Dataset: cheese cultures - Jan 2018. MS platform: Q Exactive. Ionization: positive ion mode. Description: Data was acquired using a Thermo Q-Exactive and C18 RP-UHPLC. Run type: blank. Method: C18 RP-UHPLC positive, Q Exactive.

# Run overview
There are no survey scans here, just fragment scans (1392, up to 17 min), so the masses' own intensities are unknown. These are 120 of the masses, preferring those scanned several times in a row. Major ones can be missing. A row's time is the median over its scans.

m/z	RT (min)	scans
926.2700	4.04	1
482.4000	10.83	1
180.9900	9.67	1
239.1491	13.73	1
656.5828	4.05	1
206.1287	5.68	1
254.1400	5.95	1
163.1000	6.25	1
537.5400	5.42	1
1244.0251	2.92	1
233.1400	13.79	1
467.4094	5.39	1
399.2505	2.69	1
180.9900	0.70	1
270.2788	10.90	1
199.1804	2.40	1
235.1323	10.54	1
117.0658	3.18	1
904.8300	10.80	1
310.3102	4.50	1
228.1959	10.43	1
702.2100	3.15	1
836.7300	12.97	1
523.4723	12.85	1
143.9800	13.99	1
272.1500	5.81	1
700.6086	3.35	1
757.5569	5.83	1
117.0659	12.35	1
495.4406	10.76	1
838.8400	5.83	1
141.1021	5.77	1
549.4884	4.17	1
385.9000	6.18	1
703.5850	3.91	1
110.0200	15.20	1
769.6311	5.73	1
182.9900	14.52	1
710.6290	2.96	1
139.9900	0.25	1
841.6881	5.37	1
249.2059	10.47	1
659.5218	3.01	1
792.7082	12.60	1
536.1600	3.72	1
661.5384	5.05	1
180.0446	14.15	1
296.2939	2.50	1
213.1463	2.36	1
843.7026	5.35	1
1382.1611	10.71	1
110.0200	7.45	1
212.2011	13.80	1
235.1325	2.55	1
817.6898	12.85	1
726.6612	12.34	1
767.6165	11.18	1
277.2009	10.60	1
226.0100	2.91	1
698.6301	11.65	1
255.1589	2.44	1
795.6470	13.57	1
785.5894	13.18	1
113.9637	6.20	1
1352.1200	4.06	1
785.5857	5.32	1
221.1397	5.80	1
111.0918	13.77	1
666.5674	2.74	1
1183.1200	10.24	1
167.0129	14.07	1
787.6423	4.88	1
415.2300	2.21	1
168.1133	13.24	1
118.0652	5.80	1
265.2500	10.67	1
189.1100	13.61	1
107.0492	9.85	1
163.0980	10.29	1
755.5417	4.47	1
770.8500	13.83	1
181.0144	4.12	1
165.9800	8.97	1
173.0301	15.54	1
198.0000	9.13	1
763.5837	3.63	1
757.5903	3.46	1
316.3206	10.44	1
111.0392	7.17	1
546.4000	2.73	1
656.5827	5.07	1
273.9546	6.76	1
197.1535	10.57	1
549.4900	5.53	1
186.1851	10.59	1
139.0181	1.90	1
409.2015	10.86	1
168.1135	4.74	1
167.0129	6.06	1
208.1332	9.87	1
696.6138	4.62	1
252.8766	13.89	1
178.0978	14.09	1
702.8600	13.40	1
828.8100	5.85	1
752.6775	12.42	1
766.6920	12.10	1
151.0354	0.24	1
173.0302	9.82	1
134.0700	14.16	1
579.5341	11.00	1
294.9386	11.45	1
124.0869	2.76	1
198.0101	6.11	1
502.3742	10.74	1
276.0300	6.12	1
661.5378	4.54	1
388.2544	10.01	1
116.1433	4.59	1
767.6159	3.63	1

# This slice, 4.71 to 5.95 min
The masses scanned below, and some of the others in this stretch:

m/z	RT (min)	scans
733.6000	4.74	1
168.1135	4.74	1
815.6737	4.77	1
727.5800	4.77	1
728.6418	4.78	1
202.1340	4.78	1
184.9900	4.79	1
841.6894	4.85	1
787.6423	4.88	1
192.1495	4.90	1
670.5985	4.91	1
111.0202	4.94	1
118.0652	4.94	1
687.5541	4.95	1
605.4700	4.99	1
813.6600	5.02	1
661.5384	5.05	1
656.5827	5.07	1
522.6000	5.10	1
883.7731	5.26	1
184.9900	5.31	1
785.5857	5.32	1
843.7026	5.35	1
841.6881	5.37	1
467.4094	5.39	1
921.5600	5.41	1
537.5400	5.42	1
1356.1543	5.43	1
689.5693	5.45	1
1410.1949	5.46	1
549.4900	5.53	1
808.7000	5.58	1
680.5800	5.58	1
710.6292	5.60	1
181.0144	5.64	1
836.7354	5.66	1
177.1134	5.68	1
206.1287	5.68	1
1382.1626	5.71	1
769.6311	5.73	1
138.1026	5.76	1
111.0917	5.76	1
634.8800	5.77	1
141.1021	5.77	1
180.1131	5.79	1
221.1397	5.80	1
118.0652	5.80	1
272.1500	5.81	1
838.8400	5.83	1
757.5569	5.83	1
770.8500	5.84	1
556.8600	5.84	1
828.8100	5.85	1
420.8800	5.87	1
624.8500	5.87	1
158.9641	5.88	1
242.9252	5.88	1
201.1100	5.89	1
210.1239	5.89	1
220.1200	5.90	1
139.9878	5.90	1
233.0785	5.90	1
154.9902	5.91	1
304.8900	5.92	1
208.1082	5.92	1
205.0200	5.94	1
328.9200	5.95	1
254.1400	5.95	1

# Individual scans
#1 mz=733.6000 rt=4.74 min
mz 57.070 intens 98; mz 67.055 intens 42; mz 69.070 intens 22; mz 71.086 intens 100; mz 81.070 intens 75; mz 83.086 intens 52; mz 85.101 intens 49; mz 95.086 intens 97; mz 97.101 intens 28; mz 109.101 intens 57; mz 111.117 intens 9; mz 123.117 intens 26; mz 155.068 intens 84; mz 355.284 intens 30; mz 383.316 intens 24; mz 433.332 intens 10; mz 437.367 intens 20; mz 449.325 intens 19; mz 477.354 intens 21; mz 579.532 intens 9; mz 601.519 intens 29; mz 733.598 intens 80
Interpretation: Fragments with one fitting formula: 123.117 C9H15+, 111.117 C8H15+, 109.101 C8H13+, 97.101 C7H13+, 95.086 C7H11+, 85.101 C6H13+, 83.086 C6H11+, 81.070 C6H9+, 71.086 C5H11+, 69.070 C5H9+, 67.055 C5H7+, 57.070 C4H9+. No formula scored well. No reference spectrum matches.

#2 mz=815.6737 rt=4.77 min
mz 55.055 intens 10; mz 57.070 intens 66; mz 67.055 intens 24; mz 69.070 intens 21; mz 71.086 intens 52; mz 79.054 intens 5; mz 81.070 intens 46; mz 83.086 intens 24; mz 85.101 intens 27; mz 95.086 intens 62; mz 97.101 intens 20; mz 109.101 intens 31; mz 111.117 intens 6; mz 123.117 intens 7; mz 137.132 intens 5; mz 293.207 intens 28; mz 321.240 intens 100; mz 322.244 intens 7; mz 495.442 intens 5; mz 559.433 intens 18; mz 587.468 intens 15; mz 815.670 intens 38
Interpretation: Best ion formula, uncertain: C49H92NaO7+.
Peak assignments:
- 815.670 = C49H92NaO7+ precursor
- 559.433 = C33H60NaO5+
- 495.442 = C31H59O4+
- 321.240 = C18H34NaO3+
- 293.207 = C16H30NaO3+
- 137.132 = C10H17+
- 123.117 = C9H15+
- 111.117 = C8H15+
- 109.101 = C8H13+
- 97.101 = C7H13+
- 95.086 = C7H11+
- 85.101 = C6H13+
- 83.086 = C6H11+
- 81.070 = C6H9+
- 79.054 = C6H7+
- 71.086 = C5H11+
- 69.070 = C5H9+
- 67.055 = C5H7+
- 57.070 = C4H9+
- 55.055 = C4H7+

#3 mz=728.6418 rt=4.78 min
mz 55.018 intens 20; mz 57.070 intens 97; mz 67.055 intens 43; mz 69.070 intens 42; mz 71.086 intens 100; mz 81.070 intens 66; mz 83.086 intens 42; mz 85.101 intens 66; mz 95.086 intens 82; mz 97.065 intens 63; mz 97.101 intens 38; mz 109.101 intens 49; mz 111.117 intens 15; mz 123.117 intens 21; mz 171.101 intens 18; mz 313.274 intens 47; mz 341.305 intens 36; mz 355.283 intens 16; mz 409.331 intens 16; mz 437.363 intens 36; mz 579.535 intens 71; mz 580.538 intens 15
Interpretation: Best ion formula, uncertain: C43H86NO7+.
Peak assignments:
- 579.535 = C37H71O4+
- 355.283 = C21H39O4+
- 341.305 = C21H41O3+
- 313.274 = C19H37O3+
- 171.101 = C9H15O3+
- 123.117 = C9H15+
- 111.117 = C8H15+
- 109.101 = C8H13+
- 97.101 = C7H13+
- 97.065 = C6H9O+
- 95.086 = C7H11+
- 85.101 = C6H13+
- 83.086 = C6H11+
- 81.070 = C6H9+
- 71.086 = C5H11+
- 69.070 = C5H9+
- 67.055 = C5H7+
- 57.070 = C4H9+
- 55.018 = C3H3O+

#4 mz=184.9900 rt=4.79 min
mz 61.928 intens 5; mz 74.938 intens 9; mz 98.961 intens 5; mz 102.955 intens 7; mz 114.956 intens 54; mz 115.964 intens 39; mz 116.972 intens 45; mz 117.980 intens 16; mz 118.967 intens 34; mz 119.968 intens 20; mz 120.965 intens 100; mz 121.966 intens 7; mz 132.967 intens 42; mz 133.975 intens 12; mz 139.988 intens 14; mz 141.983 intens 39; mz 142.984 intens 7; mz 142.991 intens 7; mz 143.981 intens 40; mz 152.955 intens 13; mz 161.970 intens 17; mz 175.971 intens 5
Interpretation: Reads as inorganic or metal-containing ion.

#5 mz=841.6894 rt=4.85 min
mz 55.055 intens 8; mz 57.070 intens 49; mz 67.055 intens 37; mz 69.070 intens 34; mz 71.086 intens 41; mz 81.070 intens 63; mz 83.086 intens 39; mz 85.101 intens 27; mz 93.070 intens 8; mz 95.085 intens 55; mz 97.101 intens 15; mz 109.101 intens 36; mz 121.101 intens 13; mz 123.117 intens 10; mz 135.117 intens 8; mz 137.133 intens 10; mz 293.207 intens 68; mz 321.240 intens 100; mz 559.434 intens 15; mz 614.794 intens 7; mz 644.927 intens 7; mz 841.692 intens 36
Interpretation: Best ion formula, uncertain: C51H94NaO7+.
Peak assignments:
- 841.692 = C51H94NaO7+ precursor
- 321.240 = C18H34NaO3+
- 293.207 = C16H30NaO3+
- 137.133 = C10H17+
- 135.117 = C10H15+
- 123.117 = C9H15+
- 121.101 = C9H13+
- 109.101 = C8H13+
- 97.101 = C7H13+
- 95.085 = C7H11+
- 93.070 = C7H9+
- 85.101 = C6H13+
- 83.086 = C6H11+
- 81.070 = C6H9+
- 71.086 = C5H11+
- 69.070 = C5H9+
- 67.055 = C5H7+
- 57.070 = C4H9+
- 55.055 = C4H7+

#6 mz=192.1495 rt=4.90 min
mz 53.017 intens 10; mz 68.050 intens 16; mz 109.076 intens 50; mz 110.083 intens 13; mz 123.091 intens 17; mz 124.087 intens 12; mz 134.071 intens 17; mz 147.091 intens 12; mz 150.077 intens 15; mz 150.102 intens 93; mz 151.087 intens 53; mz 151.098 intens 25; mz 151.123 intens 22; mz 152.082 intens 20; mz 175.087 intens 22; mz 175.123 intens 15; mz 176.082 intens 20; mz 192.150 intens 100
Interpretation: Best ion formula, uncertain: C11H18N3+.
Peak assignments:
- 192.150 = C11H18N3+ precursor
- 175.123 = C11H15N2+
- 151.123 = C9H15N2+
- 150.102 = C8H12N3+
- 147.091 = C9H11N2+
- 134.071 = C7H8N3+
- 124.087 = C6H10N3+
- 123.091 = C7H11N2+
- 109.076 = C6H9N2+
- 68.050 = C4H6N+

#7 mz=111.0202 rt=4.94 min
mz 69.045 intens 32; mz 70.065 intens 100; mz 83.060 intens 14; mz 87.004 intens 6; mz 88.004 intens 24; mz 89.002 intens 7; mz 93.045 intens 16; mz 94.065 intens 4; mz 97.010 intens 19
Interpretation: No formula scored well. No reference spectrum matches.

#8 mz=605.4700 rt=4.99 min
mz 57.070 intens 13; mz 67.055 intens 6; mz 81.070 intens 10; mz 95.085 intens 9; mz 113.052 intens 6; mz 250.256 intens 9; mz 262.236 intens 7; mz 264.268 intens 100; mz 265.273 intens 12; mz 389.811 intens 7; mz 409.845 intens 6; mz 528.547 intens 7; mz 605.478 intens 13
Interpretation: Fragments with one fitting formula: 95.085 C7H11+, 81.070 C6H9+, 67.055 C5H7+, 57.070 C4H9+. No formula scored well. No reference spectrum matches.

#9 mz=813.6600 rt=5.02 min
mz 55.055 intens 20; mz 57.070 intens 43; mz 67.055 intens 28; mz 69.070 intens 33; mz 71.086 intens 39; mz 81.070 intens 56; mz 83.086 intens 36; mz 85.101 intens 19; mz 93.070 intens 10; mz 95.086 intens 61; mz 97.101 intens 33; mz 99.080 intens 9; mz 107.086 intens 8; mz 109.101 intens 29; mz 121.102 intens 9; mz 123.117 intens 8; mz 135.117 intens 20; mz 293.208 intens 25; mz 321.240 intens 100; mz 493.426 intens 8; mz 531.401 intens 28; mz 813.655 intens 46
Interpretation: Fragments with one fitting formula: 135.117 C10H15+, 123.117 C9H15+, 121.102 C9H13+, 109.101 C8H13+, 107.086 C8H11+, 99.080 C6H11O+, 97.101 C7H13+, 95.086 C7H11+, 93.070 C7H9+, 85.101 C6H13+, 83.086 C6H11+, 81.070 C6H9+, 71.086 C5H11+, 69.070 C5H9+, 67.055 C5H7+, 57.070 C4H9+, 55.055 C4H7+. No formula scored well. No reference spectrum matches.

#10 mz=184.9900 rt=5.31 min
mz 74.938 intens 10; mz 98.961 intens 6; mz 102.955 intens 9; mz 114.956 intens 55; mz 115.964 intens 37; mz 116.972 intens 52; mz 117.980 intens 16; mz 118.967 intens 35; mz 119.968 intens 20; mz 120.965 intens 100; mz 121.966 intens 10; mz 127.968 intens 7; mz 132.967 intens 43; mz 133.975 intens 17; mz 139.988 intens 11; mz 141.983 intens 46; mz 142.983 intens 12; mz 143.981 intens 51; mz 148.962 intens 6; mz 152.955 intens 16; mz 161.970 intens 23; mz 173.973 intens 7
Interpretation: Reads as inorganic or metal-containing ion.

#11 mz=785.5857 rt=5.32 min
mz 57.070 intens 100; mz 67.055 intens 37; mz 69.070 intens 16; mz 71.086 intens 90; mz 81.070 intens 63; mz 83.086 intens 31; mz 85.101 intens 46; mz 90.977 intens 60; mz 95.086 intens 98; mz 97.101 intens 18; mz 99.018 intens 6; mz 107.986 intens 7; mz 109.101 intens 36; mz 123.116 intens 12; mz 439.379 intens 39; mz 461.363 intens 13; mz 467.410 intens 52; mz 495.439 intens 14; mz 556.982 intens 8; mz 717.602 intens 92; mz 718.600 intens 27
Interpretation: Fragments with one fitting formula: 123.116 C9H15+, 109.101 C8H13+, 99.018 C3H3N2O2+, 97.101 C7H13+, 95.086 C7H11+, 85.101 C6H13+, 83.086 C6H11+, 81.070 C6H9+, 71.086 C5H11+, 69.070 C5H9+, 67.055 C5H7+, 57.070 C4H9+. No formula scored well. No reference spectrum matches.

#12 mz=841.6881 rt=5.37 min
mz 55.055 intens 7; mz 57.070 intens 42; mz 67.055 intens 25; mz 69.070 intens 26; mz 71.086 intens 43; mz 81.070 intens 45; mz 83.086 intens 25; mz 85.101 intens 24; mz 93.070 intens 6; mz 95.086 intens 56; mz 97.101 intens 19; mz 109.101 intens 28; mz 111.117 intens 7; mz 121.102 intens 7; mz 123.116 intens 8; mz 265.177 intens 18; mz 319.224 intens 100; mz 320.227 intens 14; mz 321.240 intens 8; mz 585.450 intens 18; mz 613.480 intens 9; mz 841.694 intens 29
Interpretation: Best ion formula, uncertain: C51H94NaO7+.
Peak assignments:
- 841.694 = C51H94NaO7+ precursor
- 613.480 = C37H66NaO5+
- 585.450 = C35H62NaO5+
- 321.240 = C18H34NaO3+
- 319.224 = C18H32NaO3+
- 265.177 = C14H26NaO3+
- 123.116 = C9H15+
- 121.102 = C9H13+
- 111.117 = C8H15+
- 109.101 = C8H13+
- 97.101 = C7H13+
- 95.086 = C7H11+
- 93.070 = C7H9+
- 85.101 = C6H13+
- 83.086 = C6H11+
- 81.070 = C6H9+
- 71.086 = C5H11+
- 69.070 = C5H9+
- 67.055 = C5H7+
- 57.070 = C4H9+
- 55.055 = C4H7+

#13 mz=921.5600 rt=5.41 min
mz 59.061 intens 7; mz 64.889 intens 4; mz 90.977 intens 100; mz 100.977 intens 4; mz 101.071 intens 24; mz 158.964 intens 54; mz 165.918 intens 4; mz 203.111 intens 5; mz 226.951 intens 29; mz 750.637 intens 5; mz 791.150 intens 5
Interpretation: Fragments with one fitting formula: 101.071 C4H9N2O+, 59.061 C2H7N2+. No formula scored well. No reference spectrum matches.

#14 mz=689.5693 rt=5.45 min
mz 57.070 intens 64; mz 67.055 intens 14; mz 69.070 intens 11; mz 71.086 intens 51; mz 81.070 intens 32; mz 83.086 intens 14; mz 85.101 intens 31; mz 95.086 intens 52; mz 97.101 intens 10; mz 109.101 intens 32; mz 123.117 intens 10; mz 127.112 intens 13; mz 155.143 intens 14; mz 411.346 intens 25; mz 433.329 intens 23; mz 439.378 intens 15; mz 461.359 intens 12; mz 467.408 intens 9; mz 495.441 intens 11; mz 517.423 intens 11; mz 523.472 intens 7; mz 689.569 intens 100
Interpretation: Best ion formula, uncertain: C41H78NaO6+.
Peak assignments:
- 689.569 = C41H78NaO6+ precursor
- 517.423 = C31H58NaO4+
- 495.441 = C31H59O4+
- 461.359 = C27H50NaO4+
- 433.329 = C25H46NaO4+
- 155.143 = C10H19O+
- 127.112 = C8H15O+
- 123.117 = C9H15+
- 109.101 = C8H13+
- 97.101 = C7H13+
- 95.086 = C7H11+
- 85.101 = C6H13+
- 83.086 = C6H11+
- 81.070 = C6H9+
- 71.086 = C5H11+
- 69.070 = C5H9+
- 67.055 = C5H7+
- 57.070 = C4H9+

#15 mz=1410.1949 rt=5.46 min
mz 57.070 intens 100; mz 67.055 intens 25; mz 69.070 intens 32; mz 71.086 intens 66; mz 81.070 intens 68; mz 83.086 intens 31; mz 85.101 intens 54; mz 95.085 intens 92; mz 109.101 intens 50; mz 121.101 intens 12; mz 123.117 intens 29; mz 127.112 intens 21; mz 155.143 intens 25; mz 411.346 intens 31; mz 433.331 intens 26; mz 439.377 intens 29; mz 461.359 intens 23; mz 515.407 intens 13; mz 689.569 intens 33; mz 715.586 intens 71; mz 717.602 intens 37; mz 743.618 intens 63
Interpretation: Fragments with one fitting formula: 155.143 C10H19O+, 127.112 C8H15O+, 123.117 C9H15+, 121.101 C9H13+, 109.101 C8H13+, 95.085 C7H11+, 85.101 C6H13+, 83.086 C6H11+, 81.070 C6H9+, 71.086 C5H11+, 69.070 C5H9+, 67.055 C5H7+, 57.070 C4H9+. No formula scored well. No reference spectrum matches.

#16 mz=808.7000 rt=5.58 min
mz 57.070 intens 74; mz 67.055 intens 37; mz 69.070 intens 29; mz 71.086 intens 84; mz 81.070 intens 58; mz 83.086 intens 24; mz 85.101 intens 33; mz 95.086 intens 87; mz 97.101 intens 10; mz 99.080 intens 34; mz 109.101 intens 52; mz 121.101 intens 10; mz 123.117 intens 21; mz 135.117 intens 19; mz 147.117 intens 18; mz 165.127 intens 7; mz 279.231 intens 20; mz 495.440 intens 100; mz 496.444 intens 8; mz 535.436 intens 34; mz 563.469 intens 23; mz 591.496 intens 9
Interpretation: Best ion formula, uncertain: C49H94NO7+.
Peak assignments:
- 591.496 = C37H67O5+
- 563.469 = C35H63O5+
- 535.436 = C33H59O5+
- 495.440 = C31H59O4+
- 279.231 = C18H31O2+
- 165.127 = C11H17O+
- 147.117 = C11H15+
- 135.117 = C10H15+
- 123.117 = C9H15+
- 121.101 = C9H13+
- 109.101 = C8H13+
- 99.080 = C6H11O+
- 97.101 = C7H13+
- 95.086 = C7H11+
- 85.101 = C6H13+
- 83.086 = C6H11+
- 81.070 = C6H9+
- 71.086 = C5H11+
- 69.070 = C5H9+
- 67.055 = C5H7+
- 57.070 = C4H9+

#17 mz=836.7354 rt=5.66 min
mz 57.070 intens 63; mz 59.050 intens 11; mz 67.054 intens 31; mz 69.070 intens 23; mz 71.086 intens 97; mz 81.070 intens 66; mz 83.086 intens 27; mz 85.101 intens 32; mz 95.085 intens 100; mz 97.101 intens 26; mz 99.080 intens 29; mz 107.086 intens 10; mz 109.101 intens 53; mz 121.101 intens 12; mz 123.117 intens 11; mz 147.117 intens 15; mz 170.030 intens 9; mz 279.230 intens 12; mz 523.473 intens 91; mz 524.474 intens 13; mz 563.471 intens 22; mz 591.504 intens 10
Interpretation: Best ion formula, uncertain: C51H98NO7+.
Peak assignments:
- 523.473 = C33H63O4+
- 170.030 = C3H8NO7+
- 147.117 = C11H15+
- 123.117 = C9H15+
- 121.101 = C9H13+
- 109.101 = C8H13+
- 107.086 = C8H11+
- 99.080 = C6H11O+
- 97.101 = C7H13+
- 95.085 = C7H11+
- 85.101 = C6H13+
- 83.086 = C6H11+
- 81.070 = C6H9+
- 71.086 = C5H11+
- 69.070 = C5H9+
- 67.054 = C5H7+
- 59.050 = C3H7O+
- 57.070 = C4H9+

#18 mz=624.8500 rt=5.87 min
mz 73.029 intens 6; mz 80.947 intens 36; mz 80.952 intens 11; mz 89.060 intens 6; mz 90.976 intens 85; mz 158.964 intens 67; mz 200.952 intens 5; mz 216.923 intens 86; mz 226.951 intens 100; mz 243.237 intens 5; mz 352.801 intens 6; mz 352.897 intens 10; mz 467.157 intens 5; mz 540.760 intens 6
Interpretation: Reads as inorganic or metal-containing ion.

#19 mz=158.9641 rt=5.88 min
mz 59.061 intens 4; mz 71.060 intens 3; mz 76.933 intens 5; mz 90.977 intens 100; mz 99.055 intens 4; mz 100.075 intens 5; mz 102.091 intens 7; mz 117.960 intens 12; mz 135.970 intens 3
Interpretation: Reads as salt cluster ion. A better scan would help confirm this.

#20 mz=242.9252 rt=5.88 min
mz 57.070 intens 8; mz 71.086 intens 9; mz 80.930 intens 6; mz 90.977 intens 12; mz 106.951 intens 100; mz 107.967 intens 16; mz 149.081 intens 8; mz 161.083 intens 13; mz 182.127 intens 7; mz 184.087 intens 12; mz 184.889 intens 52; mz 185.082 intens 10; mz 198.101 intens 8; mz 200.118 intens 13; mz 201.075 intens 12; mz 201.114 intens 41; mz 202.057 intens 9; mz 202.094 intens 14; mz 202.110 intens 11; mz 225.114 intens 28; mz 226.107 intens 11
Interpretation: Probably not a sample metabolite as such: salt cluster ion, C3HO4F3Na2K+.

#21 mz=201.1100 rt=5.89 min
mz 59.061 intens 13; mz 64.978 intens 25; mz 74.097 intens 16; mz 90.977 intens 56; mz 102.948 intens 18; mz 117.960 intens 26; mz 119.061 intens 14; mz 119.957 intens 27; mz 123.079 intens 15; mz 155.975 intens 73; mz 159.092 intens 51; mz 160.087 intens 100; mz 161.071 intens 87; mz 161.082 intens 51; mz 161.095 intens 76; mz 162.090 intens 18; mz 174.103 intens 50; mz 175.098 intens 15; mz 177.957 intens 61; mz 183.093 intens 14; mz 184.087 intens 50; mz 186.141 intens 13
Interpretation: Fragments with one fitting formula: 119.061 C7H7N2+, 59.061 C2H7N2+. No formula scored well. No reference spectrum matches.

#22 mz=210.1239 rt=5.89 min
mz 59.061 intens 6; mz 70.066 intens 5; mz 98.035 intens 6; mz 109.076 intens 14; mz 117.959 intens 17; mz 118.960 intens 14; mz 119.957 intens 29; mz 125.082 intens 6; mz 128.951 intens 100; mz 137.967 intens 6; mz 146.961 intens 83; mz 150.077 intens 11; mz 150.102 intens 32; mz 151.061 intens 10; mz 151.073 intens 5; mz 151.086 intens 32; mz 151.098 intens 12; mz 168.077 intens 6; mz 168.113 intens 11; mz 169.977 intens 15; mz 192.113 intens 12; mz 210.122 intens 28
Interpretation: Best ion formula, uncertain: C10H16N3O2+. Some main peaks are unassigned, so the spectrum may be mixed.

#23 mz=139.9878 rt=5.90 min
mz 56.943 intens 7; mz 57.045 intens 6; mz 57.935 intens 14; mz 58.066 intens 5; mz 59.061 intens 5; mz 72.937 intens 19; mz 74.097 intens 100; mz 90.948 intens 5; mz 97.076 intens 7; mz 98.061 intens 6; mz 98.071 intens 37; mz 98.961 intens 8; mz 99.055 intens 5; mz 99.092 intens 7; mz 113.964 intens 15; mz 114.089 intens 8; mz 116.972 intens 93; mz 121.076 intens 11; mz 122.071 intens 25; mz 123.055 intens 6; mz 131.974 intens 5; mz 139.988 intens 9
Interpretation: No formula scored well. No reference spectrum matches.

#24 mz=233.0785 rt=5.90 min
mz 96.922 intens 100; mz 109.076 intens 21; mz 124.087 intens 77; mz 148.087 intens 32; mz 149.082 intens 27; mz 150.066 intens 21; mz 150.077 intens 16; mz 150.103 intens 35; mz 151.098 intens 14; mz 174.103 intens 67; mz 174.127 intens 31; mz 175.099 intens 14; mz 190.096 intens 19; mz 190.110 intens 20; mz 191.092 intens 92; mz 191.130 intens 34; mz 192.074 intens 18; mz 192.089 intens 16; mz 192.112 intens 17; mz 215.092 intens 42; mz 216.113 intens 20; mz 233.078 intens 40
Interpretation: Fragments with one fitting formula: 150.103 C8H12N3+, 124.087 C6H10N3+, 109.076 C6H9N2+. No formula scored well. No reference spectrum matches.

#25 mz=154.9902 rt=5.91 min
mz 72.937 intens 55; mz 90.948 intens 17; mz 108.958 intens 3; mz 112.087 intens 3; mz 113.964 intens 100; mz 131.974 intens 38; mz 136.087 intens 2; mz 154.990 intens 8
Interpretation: Reads as inorganic or metal-containing ion.

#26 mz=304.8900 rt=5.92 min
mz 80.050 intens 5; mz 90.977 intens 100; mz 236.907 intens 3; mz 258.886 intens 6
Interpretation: Reads as inorganic or metal-containing ion. A better scan would help confirm this.

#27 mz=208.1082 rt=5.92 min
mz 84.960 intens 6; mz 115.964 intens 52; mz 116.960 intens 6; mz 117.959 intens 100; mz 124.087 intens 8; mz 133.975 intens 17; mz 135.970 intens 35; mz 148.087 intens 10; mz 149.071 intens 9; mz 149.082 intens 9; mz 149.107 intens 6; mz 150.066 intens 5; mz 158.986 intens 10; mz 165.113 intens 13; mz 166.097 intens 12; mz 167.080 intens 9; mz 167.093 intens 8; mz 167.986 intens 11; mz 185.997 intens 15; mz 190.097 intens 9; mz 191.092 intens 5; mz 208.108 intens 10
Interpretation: Best ion formula, uncertain: C10H14N3O2+. Another ion of the same compound would help confirm this. Some main peaks are unassigned, so the spectrum may be mixed.

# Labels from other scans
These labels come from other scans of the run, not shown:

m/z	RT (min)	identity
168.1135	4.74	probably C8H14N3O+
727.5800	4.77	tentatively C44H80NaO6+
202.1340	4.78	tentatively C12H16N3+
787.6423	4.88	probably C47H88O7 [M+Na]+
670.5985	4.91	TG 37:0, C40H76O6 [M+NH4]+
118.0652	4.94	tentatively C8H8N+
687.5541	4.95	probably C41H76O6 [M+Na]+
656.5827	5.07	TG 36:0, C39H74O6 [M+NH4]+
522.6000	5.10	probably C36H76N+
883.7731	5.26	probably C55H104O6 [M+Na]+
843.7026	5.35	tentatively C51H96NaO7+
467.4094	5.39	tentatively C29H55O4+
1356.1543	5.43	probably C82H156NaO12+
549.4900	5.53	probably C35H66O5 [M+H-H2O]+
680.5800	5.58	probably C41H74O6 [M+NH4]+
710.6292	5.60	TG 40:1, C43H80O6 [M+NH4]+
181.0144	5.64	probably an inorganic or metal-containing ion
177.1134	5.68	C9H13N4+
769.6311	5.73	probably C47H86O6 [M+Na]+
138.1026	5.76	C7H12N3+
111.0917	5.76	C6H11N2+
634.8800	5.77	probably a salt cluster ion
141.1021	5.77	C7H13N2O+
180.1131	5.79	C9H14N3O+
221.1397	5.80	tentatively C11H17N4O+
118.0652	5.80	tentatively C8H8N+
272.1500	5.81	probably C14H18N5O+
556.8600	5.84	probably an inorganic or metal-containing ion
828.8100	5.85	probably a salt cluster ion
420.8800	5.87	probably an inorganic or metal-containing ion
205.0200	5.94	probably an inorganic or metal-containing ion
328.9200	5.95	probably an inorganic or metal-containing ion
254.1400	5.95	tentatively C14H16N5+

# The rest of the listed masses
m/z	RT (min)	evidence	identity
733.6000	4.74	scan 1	unassigned
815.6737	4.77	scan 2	tentatively C49H92NaO7+
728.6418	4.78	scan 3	tentatively C43H86NO7+
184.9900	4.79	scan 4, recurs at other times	probably an inorganic or metal-containing ion (perhaps background, or a peak's tail)
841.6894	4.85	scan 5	tentatively C51H94NaO7+
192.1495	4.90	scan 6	tentatively C11H18N3+
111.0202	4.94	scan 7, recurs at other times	unassigned (perhaps background, or a peak's tail)
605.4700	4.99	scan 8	unassigned
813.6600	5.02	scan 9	unassigned
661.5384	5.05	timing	probably [M+Na]+ of the molecule that gives 656.5827 (TG 36:0)
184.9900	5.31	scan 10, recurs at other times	probably an inorganic or metal-containing ion (perhaps background, or a peak's tail)
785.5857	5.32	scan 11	unassigned
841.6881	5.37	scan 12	tentatively C51H94NaO7+
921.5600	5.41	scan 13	unassigned
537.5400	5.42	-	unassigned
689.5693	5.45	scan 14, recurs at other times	tentatively C41H78NaO6+ (perhaps background, or a peak's tail)
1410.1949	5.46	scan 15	unassigned
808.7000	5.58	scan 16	tentatively C49H94NO7+
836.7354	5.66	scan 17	tentatively C51H98NO7+
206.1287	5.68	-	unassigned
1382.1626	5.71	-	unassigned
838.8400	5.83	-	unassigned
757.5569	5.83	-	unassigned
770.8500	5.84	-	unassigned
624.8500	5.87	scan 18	probably an inorganic or metal-containing ion
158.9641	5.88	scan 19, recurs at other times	probably a salt cluster ion (perhaps background, or a peak's tail)
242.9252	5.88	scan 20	probably a salt cluster ion
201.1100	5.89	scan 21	unassigned
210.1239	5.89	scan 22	tentatively C10H16N3O2+ (the spectrum may be mixed)
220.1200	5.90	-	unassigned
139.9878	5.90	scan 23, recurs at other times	unassigned (perhaps background, or a peak's tail)
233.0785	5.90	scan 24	unassigned
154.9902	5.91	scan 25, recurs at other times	probably an inorganic or metal-containing ion (perhaps background, or a peak's tail)
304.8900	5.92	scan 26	probably an inorganic or metal-containing ion
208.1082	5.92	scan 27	tentatively C10H14N3O2+ (the spectrum may be mixed)

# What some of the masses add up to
- At 5.07 min, 2 masses probably come from one molecule, TG 36:0 (C39H74O6): 656.5827 [M+NH4]+ and 661.5384 [M+Na]+.